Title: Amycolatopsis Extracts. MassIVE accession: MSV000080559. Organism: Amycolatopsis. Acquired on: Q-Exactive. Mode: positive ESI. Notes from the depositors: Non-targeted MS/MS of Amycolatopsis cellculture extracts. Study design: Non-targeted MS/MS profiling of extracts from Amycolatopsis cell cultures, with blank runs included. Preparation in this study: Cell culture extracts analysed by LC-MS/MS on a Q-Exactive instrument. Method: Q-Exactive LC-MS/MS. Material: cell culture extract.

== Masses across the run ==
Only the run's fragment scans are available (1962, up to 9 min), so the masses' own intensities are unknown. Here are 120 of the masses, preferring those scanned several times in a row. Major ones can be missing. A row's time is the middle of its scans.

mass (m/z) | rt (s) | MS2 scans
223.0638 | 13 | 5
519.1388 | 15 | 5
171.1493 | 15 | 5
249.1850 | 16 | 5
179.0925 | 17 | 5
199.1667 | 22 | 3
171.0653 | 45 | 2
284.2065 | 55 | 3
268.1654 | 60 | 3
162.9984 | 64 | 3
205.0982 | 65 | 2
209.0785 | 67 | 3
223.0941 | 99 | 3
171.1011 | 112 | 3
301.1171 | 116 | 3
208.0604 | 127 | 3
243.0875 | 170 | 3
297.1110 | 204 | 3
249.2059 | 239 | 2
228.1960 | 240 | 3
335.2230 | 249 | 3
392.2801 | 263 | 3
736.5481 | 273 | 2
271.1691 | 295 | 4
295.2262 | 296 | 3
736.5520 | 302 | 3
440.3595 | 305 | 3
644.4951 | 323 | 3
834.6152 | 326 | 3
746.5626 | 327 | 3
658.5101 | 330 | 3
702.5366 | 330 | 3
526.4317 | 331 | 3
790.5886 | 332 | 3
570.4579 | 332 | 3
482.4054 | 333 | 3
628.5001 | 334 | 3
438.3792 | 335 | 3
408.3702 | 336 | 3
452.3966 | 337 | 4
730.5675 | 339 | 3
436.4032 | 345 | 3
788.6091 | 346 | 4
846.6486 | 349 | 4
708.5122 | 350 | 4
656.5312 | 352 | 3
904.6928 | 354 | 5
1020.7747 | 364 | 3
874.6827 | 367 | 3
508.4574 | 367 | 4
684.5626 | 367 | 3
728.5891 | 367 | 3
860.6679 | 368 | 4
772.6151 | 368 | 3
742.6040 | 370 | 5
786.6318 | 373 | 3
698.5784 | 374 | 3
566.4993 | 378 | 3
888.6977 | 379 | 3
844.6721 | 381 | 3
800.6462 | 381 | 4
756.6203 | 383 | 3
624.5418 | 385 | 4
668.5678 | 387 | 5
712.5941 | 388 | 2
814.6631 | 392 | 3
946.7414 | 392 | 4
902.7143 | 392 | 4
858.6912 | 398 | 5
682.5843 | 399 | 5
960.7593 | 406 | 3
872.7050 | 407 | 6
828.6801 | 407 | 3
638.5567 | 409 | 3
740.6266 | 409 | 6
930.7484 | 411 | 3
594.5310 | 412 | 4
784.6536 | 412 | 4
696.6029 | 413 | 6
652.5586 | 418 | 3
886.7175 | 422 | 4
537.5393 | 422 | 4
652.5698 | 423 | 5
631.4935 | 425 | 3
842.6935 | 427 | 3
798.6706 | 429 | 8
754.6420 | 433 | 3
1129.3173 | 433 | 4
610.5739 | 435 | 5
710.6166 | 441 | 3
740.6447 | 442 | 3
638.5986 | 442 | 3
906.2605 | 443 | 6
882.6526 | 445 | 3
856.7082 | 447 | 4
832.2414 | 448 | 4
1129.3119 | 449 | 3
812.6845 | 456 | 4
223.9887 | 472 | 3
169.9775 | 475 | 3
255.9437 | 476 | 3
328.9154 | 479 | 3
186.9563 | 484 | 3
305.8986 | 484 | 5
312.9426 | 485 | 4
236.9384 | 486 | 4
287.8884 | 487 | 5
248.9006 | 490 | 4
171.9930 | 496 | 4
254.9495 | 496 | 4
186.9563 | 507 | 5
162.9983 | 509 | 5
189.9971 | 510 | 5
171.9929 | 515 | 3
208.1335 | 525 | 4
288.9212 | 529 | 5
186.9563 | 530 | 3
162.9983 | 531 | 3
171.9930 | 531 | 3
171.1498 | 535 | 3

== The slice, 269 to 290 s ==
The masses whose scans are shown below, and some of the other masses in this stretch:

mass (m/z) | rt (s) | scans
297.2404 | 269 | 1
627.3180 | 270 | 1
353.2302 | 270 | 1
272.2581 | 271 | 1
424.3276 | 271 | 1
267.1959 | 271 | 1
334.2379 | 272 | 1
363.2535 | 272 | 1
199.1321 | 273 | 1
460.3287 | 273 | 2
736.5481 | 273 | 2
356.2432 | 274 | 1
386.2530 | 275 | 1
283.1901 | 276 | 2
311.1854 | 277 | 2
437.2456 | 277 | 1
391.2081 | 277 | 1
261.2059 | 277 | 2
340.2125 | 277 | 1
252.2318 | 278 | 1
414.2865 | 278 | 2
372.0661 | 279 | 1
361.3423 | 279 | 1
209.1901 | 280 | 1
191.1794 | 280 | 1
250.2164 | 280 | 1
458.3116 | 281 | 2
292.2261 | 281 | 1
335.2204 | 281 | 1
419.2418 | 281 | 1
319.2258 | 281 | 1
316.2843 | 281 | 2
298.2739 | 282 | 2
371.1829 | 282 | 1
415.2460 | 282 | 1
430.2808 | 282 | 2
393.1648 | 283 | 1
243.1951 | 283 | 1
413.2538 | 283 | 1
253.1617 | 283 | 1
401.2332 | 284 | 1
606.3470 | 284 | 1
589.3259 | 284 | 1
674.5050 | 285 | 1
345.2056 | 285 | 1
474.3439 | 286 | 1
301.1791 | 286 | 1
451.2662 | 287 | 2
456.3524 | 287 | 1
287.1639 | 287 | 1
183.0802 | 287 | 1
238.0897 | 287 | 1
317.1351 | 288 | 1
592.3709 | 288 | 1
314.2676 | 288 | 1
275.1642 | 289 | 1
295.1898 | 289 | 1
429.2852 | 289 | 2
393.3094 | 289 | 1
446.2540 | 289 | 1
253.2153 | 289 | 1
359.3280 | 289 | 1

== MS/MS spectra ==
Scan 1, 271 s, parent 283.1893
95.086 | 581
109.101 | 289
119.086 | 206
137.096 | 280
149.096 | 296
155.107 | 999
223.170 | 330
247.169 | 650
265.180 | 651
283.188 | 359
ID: Ion formula C16H27O4+; adduct and structure open.
Assigned peaks: 283.188 precursor; 265.180 C16H25O3+; 247.169 C16H23O2+; 223.170 C14H23O2+; 155.107 C9H15O2+; 149.096 C10H13O+; 137.096 C9H13O+; 119.086 C9H11+; 109.101 C8H13+; 95.086 C7H11+

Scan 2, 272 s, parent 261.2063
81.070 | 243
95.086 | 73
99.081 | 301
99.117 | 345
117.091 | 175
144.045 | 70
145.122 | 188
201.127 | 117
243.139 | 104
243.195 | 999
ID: Likely formula C14H28O4 ([M+H]+, ion C14H29O4+). Likely class: Fatty Acyls.
Assigned peaks: 243.195 C14H27O3+; 145.122 C8H17O2+; 117.091 C6H13O2+; 99.117 C7H15+; 99.081 C6H11O+; 95.086 C7H11+; 81.070 C6H9+

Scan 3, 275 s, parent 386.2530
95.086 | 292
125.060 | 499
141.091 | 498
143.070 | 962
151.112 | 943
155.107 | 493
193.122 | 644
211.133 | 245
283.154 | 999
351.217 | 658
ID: Tentative composition C20H36NO6+.
Assigned peaks: 351.217 C20H31O5+; 283.154 C15H23O5+; 211.133 C12H19O3+; 193.122 C12H17O2+; 155.107 C9H15O2+; 151.112 C10H15O+; 143.070 C7H11O3+; 141.091 C8H13O2+; 125.060 C7H9O2+; 95.086 C7H11+

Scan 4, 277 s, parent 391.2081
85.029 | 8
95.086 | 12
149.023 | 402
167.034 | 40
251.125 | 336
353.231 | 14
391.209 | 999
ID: Tentative composition C20H32NaO6+.
Assigned peaks: 391.209 precursor; 251.125 C12H20NaO4+; 167.034 C8H7O4+; 149.023 C8H5O3+

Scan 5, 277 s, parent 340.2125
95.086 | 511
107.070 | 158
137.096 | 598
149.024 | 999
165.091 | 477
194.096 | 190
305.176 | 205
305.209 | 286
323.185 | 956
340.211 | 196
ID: Likely formula C18H26O5 ([M+NH4]+, ion C18H30NO5+).
Assigned peaks: 340.211 precursor; 323.185 C18H27O5+; 305.176 C18H25O4+; 165.091 C10H13O2+; 149.024 C8H5O3+; 137.096 C9H13O+; 107.070 C4H11O3+; 95.086 C7H11+

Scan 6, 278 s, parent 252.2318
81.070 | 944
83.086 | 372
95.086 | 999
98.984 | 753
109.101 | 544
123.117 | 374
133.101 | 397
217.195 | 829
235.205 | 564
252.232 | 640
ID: A weak lead: FA 16:2 amide, C16H29NO, [M+H]+.
Assigned peaks: 252.232 precursor; 235.205 C16H27O+; 217.195 C16H25+; 133.101 C10H13+; 123.117 C9H15+; 109.101 C8H13+; 95.086 C7H11+; 83.086 C6H11+; 81.070 C6H9+

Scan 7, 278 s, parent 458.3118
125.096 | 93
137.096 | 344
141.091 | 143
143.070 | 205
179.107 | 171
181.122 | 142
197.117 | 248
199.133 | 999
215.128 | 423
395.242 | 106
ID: Likely formula C24H40O7 ([M+NH4]+, ion C24H44NO7+).
Chance of each structure for C24H40O7 [M+NH4]+: CCOC(=O)C(C)C1CCC(CC(CC)OC(=O)C(C)C2CCC(CC(=O)CC)O2)O1 (in silico) 0.13; none of these 0.87
Assigned peaks: 395.242 C22H35O6+; 215.128 C11H19O4+; 199.133 C11H19O3+; 197.117 C11H17O3+; 181.122 C11H17O2+; 179.107 C11H15O2+; 143.070 C7H11O3+; 141.091 C8H13O2+; 137.096 C9H13O+; 125.096 C8H13O+

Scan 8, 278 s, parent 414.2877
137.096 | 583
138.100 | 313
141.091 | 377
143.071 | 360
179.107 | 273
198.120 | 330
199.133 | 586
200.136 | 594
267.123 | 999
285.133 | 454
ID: Not annotated.

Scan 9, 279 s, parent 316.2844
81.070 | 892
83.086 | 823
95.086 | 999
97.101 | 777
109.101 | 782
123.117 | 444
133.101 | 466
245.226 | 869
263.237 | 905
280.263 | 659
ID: Ion formula C18H38NO3+; adduct and structure open.
Assigned peaks: 280.263 C18H34NO+; 263.237 C18H31O+; 245.226 C18H29+; 133.101 C10H13+; 123.117 C9H15+; 109.101 C8H13+; 97.101 C7H13+; 95.086 C7H11+; 83.086 C6H11+; 81.070 C6H9+

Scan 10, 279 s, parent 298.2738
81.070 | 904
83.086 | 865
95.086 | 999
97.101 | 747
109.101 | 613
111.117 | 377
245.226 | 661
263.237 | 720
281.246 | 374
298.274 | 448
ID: Ion formula C18H36NO2+; adduct and structure open. Likely class: Fatty Acyls.
Assigned peaks: 298.274 precursor; 281.246 C18H33O2+; 263.237 C18H31O+; 245.226 C18H29+; 111.117 C8H15+; 109.101 C8H13+; 97.101 C7H13+; 95.086 C7H11+; 83.086 C6H11+; 81.070 C6H9+

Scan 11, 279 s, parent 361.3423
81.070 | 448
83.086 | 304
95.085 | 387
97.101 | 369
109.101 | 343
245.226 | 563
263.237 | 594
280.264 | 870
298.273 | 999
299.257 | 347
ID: Candidate ion formulas, none certain: C20H45N2O3+ 0.18. Fragments with one fitting formula: 109.101 C8H13+, 97.101 C7H13+, 95.085 C7H11+, 83.086 C6H11+, 81.070 C6H9+.

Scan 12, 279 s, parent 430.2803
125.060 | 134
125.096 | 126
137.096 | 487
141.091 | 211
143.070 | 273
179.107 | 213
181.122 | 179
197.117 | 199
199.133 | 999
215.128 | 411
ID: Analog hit: 2-[5-[2-[2-[5-(2-oxopropyl)oxolan-2-yl]propanoyloxy]butyl]oxolan-2-yl]propanoic acid | CCC(CC1CCC(C(C)C(=O)O)O1)OC(=O)C(C)C1CCC(CC(C)=O)O1 | [M+NH4]+ | delta +14.0157 | +CH2. 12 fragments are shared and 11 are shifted. That gives C22H36O7 ([M+NH4]+). Probably one more CH2 (methylated form or homolog); the site is not known. The scaffold is a hypothesis.
Assigned peaks: 215.128 C11H19O4+; 199.133 C11H19O3+; 197.117 C11H17O3+; 181.122 C11H17O2+; 179.107 C11H15O2+; 143.070 C7H11O3+; 141.091 C8H13O2+; 137.096 C9H13O+; 125.096 C8H13O+; 125.060 C7H9O2+

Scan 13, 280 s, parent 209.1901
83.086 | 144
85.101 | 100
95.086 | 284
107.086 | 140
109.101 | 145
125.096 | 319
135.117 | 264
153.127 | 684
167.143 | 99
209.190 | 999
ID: Ion formula C14H25O+; adduct and structure open.
Assigned peaks: 209.190 precursor; 167.143 C11H19O+; 153.127 C10H17O+; 135.117 C10H15+; 125.096 C8H13O+; 109.101 C8H13+; 107.086 C8H11+; 95.086 C7H11+; 85.101 C6H13+; 83.086 C6H11+

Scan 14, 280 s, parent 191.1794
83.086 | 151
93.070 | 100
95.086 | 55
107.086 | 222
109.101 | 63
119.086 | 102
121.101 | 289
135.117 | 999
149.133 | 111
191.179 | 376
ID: Ion formula C14H23+; adduct and structure open.
Assigned peaks: 191.179 precursor; 149.133 C11H17+; 135.117 C10H15+; 121.101 C9H13+; 119.086 C9H11+; 109.101 C8H13+; 107.086 C8H11+; 95.086 C7H11+; 93.070 C7H9+; 83.086 C6H11+

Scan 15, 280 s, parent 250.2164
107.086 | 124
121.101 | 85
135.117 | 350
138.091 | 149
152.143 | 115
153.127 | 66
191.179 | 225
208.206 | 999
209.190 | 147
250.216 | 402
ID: Ion formula C16H28NO+; adduct and structure open.
Assigned peaks: 250.216 precursor; 209.190 C14H25O+; 208.206 C14H26N+; 191.179 C14H23+; 153.127 C10H17O+; 152.143 C10H18N+; 138.091 C8H12NO+; 135.117 C10H15+; 121.101 C9H13+; 107.086 C8H11+

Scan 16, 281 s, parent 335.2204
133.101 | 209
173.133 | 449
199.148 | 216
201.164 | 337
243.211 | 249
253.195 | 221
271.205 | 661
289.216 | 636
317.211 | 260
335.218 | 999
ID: [M+H]+ of C20H30O4; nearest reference C=CC1(C)CC(O)C2(CCC3C(C)(C(=O)O)CCCC3(C)C2=O)C1, or a close isomer.
Assigned peaks: 335.218 precursor; 317.211 C20H29O3+; 289.216 C19H29O2+; 271.205 C19H27O+; 253.195 C19H25+; 243.211 C18H27+; 201.164 C15H21+; 173.133 C13H17+; 133.101 C10H13+

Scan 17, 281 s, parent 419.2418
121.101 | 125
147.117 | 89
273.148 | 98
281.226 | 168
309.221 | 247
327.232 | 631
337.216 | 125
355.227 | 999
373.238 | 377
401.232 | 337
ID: [M+H]+ of C24H34O6; a weak lead is CC(C)C1=CC23CCC4C(C)(C(=O)O)CCCC4(C)C2CC1C(C(=O)O)C3C(=O)O or something close to it.
Chance of each structure for C24H34O6 [M+H]+: CC(C)C1=CC23CCC4C(C)(C(=O)O)CCCC4(C)C2CC1C(C(=O)O)C3C(=O)O 0.37; CC(C)C1=CC23CCC4C(C)(C(=O)O)CCCC4(C)C2CC1C(OC=O)C3C(=O)O 0.08; CC(C)C12C=C3C(CC4C(C)(C(=O)O)CCCC4(C)C3CC1)C(C(=O)O)C2C(=O)O 0.05; none of these 0.50
Assigned peaks: 401.232 C24H33O5+; 373.238 C23H33O4+; 355.227 C23H31O3+; 337.216 C23H29O2+; 327.232 C22H31O2+; 309.221 C22H29O+; 281.226 C21H29+; 273.148 C17H21O3+; 147.117 C11H15+; 121.101 C9H13+

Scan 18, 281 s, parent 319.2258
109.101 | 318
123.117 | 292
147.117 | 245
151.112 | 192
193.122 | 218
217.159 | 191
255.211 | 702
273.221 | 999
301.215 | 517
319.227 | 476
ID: Ion formula C20H31O3+; adduct and structure open. Likely class: Prenol lipids.
Assigned peaks: 319.227 precursor; 301.215 C20H29O2+; 273.221 C19H29O+; 255.211 C19H27+; 217.159 C15H21O+; 193.122 C12H17O2+; 151.112 C10H15O+; 147.117 C11H15+; 123.117 C9H15+; 109.101 C8H13+

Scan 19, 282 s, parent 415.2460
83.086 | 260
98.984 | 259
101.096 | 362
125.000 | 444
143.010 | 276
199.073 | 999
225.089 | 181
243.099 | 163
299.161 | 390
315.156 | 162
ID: [M+H]+ of C18H39O8P; probably bis(2-butoxyethyl) 2-(3-hydroxybutoxy)ethyl phosphate, CCCCOCCOP(=O)(OCCOCCCC)OCCOCCC(C)O or a near isomer. Likely class: Organic phosphoric acids and derivatives.
Chance of each structure for C18H39O8P [M+H]+: bis(2-butoxyethyl) 2-(3-hydroxybutoxy)ethyl phosphate, CCCCOCCOP(=O)(OCCOCCCC)OCCOCCC(C)O 0.24; bis(2-butoxyethyl) 2-(4-hydroxybutoxy)ethyl phosphate, CCCCOCCOP(=O)(OCCOCCCC)OCCOCCCCO 0.10; bis(2-butoxyethyl) 2-(2-hydroxybutoxy)ethyl phosphate, CCCCOCCOP(=O)(OCCOCCCC)OCCOCC(O)CC (in silico) 0.05; bis(2-butoxyethyl) 2-(1-hydroxybutoxy)ethyl phosphate, CCCCOCCOP(=O)(OCCOCCCC)OCCOC(O)CCC 0.03; none of these 0.58
Assigned peaks: 315.156 C12H28O7P+; 299.161 C12H28O6P+; 243.099 C8H20O6P+; 225.089 C8H18O5P+; 199.073 C6H16O5P+; 143.010 C2H8O5P+; 125.000 C2H6O4P+; 101.096 C6H13O+; 98.984 H4O4P+; 83.086 C6H11+

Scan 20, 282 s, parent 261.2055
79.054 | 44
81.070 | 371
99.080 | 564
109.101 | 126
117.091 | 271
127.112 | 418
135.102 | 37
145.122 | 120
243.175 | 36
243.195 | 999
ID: Likely formula C14H28O4 ([M+H]+, ion C14H29O4+). Likely class: Fatty Acyls.
Assigned peaks: 243.195 C14H27O3+; 145.122 C8H17O2+; 127.112 C8H15O+; 117.091 C6H13O2+; 109.101 C8H13+; 99.080 C6H11O+; 81.070 C6H9+; 79.054 C6H7+

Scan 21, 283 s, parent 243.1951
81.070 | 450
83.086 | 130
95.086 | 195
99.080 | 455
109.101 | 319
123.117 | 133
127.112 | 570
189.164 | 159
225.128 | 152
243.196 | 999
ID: Likely formula C14H26O3 ([M+H]+, ion C14H27O3+). Likely class: Fatty Acyls.
Chance of each structure for C14H26O3 [M+H]+: 9-oxotetradecanoic acid, CCCCCC(=O)CCCCCCCC(=O)O 0.29; 13-keto myristic acid, CC(=O)CCCCCCCCCCCC(=O)O 0.04; none of these 0.67
Assigned peaks: 243.196 precursor; 189.164 C14H21+; 127.112 C8H15O+; 123.117 C9H15+; 109.101 C8H13+; 99.080 C6H11O+; 95.086 C7H11+; 83.086 C6H11+; 81.070 C6H9+

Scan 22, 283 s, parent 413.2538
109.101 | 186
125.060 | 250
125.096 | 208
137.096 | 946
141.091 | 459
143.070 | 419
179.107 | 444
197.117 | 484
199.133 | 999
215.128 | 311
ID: Appears at about the same time as scan 12, and the two masses fit one molecule, C22H36O7, as [M+NH4]+ there and [M+H]+ here. The ion is then C22H37O7+.
Assigned peaks: 215.128 C11H19O4+; 199.133 C11H19O3+; 197.117 C11H17O3+; 179.107 C11H15O2+; 143.070 C7H11O3+; 141.091 C8H13O2+; 137.096 C9H13O+; 125.096 C8H13O+; 125.060 C7H9O2+; 109.101 C8H13+

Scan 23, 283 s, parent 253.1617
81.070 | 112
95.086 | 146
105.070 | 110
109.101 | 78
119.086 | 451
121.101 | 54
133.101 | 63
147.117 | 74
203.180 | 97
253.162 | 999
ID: Tentative composition C15H25OS+.
Assigned peaks: 253.162 precursor; 203.180 C15H23+; 147.117 C11H15+; 133.101 C10H13+; 121.101 C9H13+; 119.086 C9H11+; 109.101 C8H13+; 105.070 C8H9+; 95.086 C7H11+; 81.070 C6H9+

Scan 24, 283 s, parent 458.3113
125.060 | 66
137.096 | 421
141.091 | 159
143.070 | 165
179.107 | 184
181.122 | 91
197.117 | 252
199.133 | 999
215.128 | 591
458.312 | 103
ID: Likely formula C24H40O7 ([M+NH4]+, ion C24H44NO7+).
Chance of each structure for C24H40O7 [M+NH4]+: CCOC(=O)C(C)C1CCC(CC(CC)OC(=O)C(C)C2CCC(CC(=O)CC)O2)O1 (in silico) 0.13; none of these 0.87
Assigned peaks: 458.312 precursor; 215.128 C11H19O4+; 199.133 C11H19O3+; 197.117 C11H17O3+; 181.122 C11H17O2+; 179.107 C11H15O2+; 143.070 C7H11O3+; 141.091 C8H13O2+; 137.096 C9H13O+; 125.060 C7H9O2+

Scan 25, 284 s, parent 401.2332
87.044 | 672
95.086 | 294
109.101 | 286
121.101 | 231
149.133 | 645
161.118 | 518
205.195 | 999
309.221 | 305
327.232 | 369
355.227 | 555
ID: Appears at about the same time as scan 17, and the two masses fit one molecule, C24H34O6, as [M+H]+ there and [M+H-H2O]+ here. That would make the ion C24H33O5+.
Chance of each structure for C24H32O5 [M+H]+: CC(C)C1=CC23CCC4C(C)(C(=O)O)CCCC4(C)C2CC1C1C(=O)OC(=O)C13 0.14; CC(C)C1=CC23CCC4C(C)(OC=O)CCCC4(C)C2CC1C1C(=O)OC(=O)C13 0.04; none of these 0.82
Assigned peaks: 355.227 C23H31O3+; 327.232 C22H31O2+; 309.221 C22H29O+; 205.195 C15H25+; 161.118 C8H17O3+; 149.133 C11H17+; 121.101 C9H13+; 109.101 C8H13+; 95.086 C7H11+; 87.044 C4H7O2+

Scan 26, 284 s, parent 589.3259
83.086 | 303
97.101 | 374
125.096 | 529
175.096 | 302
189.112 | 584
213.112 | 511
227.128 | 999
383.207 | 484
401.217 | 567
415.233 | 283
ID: Tentative composition C29H49O12+.
Assigned peaks: 415.233 C21H35O8+; 401.217 C20H33O8+; 383.207 C20H31O7+; 227.128 C12H19O4+; 213.112 C11H17O4+; 189.112 C9H17O4+; 175.096 C8H15O4+; 125.096 C8H13O+; 97.101 C7H13+; 83.086 C6H11+

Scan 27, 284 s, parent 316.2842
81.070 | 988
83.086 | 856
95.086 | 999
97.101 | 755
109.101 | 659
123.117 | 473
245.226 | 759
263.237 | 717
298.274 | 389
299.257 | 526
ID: Ion formula C18H38NO3+; adduct and structure open.
Assigned peaks: 299.257 C18H35O3+; 298.274 C18H36NO2+; 263.237 C18H31O+; 245.226 C18H29+; 123.117 C9H15+; 109.101 C8H13+; 97.101 C7H13+; 95.086 C7H11+; 83.086 C6H11+; 81.070 C6H9+

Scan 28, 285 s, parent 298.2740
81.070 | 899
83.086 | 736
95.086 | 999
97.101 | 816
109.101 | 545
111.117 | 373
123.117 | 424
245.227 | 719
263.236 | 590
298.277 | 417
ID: Ion formula C18H36NO2+; adduct and structure open. Likely class: Fatty Acyls.
Assigned peaks: 298.277 precursor; 263.236 C18H31O+; 245.227 C18H29+; 123.117 C9H15+; 111.117 C8H15+; 109.101 C8H13+; 97.101 C7H13+; 95.086 C7H11+; 83.086 C6H11+; 81.070 C6H9+

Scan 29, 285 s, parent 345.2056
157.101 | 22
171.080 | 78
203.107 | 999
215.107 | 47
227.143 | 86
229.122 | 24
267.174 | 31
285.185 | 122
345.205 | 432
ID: Likely formula C21H28O4 ([M+H]+, ion C21H29O4+). Likely class: Prenol lipids.
Chance of each structure for C21H28O4 [M+H]+: Methyl 15-hydroxy-7-oxodehydroabietate, COC(=O)C1(C)CCCC2(C)c3ccc(C(C)(C)O)cc3C(=O)CC12 0.38; COC(=O)C1(C)CCCC2(C)c3cc(OC)c(C(C)=O)cc3CCC12 0.27; COC(=O)C1(C)CCCC2(C)c3cc(O)c(C(C)C)cc3C(=O)CC12 0.05; none of these 0.30
Assigned peaks: 345.205 precursor; 285.185 C19H25O2+; 227.143 C16H19O+; 215.107 C14H15O2+; 203.107 C13H15O2+; 171.080 C12H11O+

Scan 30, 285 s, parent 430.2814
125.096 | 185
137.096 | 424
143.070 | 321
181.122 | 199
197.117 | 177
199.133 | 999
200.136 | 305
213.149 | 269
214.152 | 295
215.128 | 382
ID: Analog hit: 2-[5-[2-[2-[5-(2-oxopropyl)oxolan-2-yl]propanoyloxy]butyl]oxolan-2-yl]propanoic acid | CCC(CC1CCC(C(C)C(=O)O)O1)OC(=O)C(C)C1CCC(CC(C)=O)O1 | [M+NH4]+ | delta +14.0157 | +CH2. (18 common, 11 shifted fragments) Likely C22H36O7, observed as [M+NH4]+. The scaffold is a hypothesis.
Assigned peaks: 215.128 C11H19O4+; 213.149 C12H21O3+; 199.133 C11H19O3+; 197.117 C11H17O3+; 181.122 C11H17O2+; 143.070 C7H11O3+; 137.096 C9H13O+; 125.096 C8H13O+

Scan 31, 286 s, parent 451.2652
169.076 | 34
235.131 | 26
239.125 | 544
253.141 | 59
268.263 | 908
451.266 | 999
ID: Ion formula C23H40NaO7+; adduct and structure open. This ion alone may not settle the call.

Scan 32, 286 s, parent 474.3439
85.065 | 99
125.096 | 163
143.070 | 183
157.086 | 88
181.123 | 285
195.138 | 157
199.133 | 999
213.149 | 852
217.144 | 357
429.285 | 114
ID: Likely formula C25H44O7 ([M+NH4]+, ion C25H48NO7+). Likely class: Carboxylic acids and derivatives.
Assigned peaks: 429.285 C23H41O7+; 217.144 C11H21O4+; 213.149 C12H21O3+; 199.133 C11H19O3+; 195.138 C12H19O2+; 181.123 C11H17O2+; 157.086 C8H13O3+; 143.070 C7H11O3+; 125.096 C8H13O+; 85.065 C5H9O+

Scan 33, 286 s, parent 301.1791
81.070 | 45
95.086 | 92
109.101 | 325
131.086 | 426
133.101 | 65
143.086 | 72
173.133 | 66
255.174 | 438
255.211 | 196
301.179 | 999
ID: Likely formula C19H24O3 ([M+H]+, ion C19H25O3+). Likely class: Prenol lipids.
Chance of each structure for C19H24O3 [M+H]+: Angustanoic acid G, CC(=O)c1ccc2c(c1)CCC1C(C)(C(=O)O)CCCC21C 0.49; none of these 0.51
Assigned peaks: 301.179 precursor; 255.174 C18H23O+; 173.133 C13H17+; 143.086 C11H11+; 133.101 C10H13+; 131.086 C10H11+; 109.101 C8H13+; 95.086 C7H11+; 81.070 C6H9+

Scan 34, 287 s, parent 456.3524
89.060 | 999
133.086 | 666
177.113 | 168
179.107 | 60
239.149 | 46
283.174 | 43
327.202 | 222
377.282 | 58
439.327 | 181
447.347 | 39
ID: Likely formula C22H46O8 ([M+NH4]+, ion C22H50NO8+). Likely class: Organooxygen compounds.
Chance of each structure for C22H46O8 [M+NH4]+: CCCCCCCCOCCOCCOCCOCCOCCOCCOCCO 0.50; CCCCC(CC)COCCOCCOCCOCCOCCOCCOCCO 0.07; none of these 0.43
Assigned peaks: 439.327 C22H47O8+; 327.202 C14H31O8+; 283.174 C12H27O7+; 239.149 C10H23O6+; 179.107 C11H15O2+; 177.113 C8H17O4+; 133.086 C6H13O3+; 89.060 C4H9O2+

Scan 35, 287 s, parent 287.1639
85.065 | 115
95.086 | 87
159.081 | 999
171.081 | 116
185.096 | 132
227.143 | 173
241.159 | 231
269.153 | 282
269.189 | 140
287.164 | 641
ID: Ion formula C18H23O3+; adduct and structure open. Likely class: Prenol lipids.
Assigned peaks: 287.164 precursor; 269.153 C18H21O2+; 241.159 C17H21O+; 227.143 C16H19O+; 185.096 C13H13O+; 171.081 C12H11O+; 159.081 C11H11O+; 95.086 C7H11+; 85.065 C5H9O+

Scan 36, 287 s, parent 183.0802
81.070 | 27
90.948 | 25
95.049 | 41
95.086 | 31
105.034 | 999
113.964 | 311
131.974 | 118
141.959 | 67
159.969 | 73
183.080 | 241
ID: Best structure, with high confidence: Benzophenone, O=C(c1ccccc1)c1ccccc1 (C13H10O, [M+H]+). Likely class: Benzene and substituted derivatives.
Chance of each structure for C13H10O [M+H]+: Benzophenone, O=C(c1ccccc1)c1ccccc1 0.94; none of these 0.06
Assigned peaks: 183.080 precursor; 105.034 C7H5O+ benzoyl; 95.049 C6H7O+

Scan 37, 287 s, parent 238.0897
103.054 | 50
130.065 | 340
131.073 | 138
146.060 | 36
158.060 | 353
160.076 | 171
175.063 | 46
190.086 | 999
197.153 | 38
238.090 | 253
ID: Likely formula C12H15NO2S ([M+H]+, ion C12H16NO2S+).
Assigned peaks: 238.090 precursor; 190.086 C11H12NO2+; 160.076 C10H10NO+; 158.060 C10H8NO+; 131.073 C9H9N+•; 130.065 C9H8N+; 103.054 C8H7+

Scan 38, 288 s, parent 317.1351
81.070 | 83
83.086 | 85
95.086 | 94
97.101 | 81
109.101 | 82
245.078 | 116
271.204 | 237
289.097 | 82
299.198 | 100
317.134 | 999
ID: Tentative composition C16H22NaO5+. A better scan would help confirm this.
Assigned peaks: 317.134 precursor; 245.078 C12H14NaO4+; 109.101 C8H13+; 97.101 C7H13+; 95.086 C7H11+; 83.086 C6H11+; 81.070 C6H9+

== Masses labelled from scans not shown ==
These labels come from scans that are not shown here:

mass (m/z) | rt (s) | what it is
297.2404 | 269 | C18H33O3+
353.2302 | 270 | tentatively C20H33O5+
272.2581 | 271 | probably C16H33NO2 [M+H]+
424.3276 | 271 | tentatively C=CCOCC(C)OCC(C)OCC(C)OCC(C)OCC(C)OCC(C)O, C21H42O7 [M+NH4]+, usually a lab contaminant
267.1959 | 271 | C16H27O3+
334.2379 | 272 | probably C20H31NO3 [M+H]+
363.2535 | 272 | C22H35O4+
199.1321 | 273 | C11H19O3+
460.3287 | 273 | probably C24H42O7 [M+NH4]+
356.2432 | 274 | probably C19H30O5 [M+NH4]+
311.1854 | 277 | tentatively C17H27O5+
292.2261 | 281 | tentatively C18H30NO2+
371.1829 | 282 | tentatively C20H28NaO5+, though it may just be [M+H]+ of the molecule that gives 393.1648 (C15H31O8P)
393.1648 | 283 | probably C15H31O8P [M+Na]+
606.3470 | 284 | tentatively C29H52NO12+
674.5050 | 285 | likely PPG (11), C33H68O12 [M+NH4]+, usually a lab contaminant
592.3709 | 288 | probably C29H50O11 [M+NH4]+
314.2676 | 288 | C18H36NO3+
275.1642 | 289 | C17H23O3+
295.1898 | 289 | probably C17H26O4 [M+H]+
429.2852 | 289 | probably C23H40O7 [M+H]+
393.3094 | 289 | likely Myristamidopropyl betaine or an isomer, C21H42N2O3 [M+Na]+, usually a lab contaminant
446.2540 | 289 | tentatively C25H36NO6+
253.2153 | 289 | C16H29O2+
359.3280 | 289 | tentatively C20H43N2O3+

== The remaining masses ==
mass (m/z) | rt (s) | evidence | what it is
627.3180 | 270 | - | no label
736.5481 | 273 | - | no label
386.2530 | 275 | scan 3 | tentatively C20H36NO6+
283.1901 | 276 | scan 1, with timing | C16H27O4+, though it may just be [M+Na]+ of the molecule that gives 261.2059 (C14H28O4)
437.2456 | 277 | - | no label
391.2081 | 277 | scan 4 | tentatively C20H32NaO6+
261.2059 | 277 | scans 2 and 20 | probably C14H28O4 [M+H]+
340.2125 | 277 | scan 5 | probably C18H26O5 [M+NH4]+
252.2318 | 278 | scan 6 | tentatively FA 16:2 amide, C16H29NO [M+H]+
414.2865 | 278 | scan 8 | no label
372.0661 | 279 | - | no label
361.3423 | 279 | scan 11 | no label
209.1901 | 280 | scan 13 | C14H25O+
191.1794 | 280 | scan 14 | C14H23+
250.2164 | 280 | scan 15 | C16H28NO+
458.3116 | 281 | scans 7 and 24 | probably C24H40O7 [M+NH4]+
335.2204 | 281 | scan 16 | tentatively C=CC1(C)CC(O)C2(CCC3C(C)(C(=O)O)CCCC3(C)C2=O)C1 or an isomer, C20H30O4 [M+H]+
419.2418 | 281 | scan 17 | tentatively CC(C)C1=CC23CCC4C(C)(C(=O)O)CCCC4(C)C2CC1C(C(=O)O)C3C(=O)O or an isomer, C24H34O6 [M+H]+
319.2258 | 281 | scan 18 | C20H31O3+
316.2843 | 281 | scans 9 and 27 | C18H38NO3+
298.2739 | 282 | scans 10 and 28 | C18H36NO2+
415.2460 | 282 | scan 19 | likely bis(2-butoxyethyl) 2-(3-hydroxybutoxy)ethyl phosphate or an isomer, C18H39O8P [M+H]+, usually a lab contaminant
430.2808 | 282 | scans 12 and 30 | probably C22H36O7 [M+NH4]+
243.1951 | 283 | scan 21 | probably C14H26O3 [M+H]+
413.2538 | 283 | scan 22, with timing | probably [M+H]+ of the molecule that gives 430.2808 (C22H36O7)
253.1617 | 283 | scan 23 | tentatively C15H25OS+
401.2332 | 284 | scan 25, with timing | probably [M+H-H2O]+ of the molecule that gives 419.2418 (C24H34O6)
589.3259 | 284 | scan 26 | tentatively C29H49O12+
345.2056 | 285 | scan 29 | probably C21H28O4 [M+H]+
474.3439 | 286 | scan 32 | probably C25H44O7 [M+NH4]+
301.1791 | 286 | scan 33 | probably C19H24O3 [M+H]+
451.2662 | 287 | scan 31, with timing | probably [M+Na]+ of the molecule that gives 429.2852 (C23H40O7)
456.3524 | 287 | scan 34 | probably C22H46O8 [M+NH4]+
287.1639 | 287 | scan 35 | C18H23O3+
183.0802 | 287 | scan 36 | Benzophenone, C13H10O [M+H]+, usually a lab contaminant
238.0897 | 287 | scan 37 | probably C12H15NO2S [M+H]+
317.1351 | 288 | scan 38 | tentatively C16H22NaO5+

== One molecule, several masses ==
- At 281 s, 2 masses probably come from one molecule, tentatively CC(C)C1=CC23CCC4C(C)(C(=O)O)CCCC4(C)C2CC1C(C(=O)O)C3C(=O)O or an isomer (C24H34O6): 419.2418 [M+H]+ and 401.2332 [M+H-H2O]+.
- At 282 s, 2 masses probably come from one molecule, C22H36O7: 430.2808 [M+NH4]+ and 413.2538 [M+H]+.
- At 289 s, 2 masses probably come from one molecule, C23H40O7: 429.2852 [M+H]+ and 451.2662 [M+Na]+.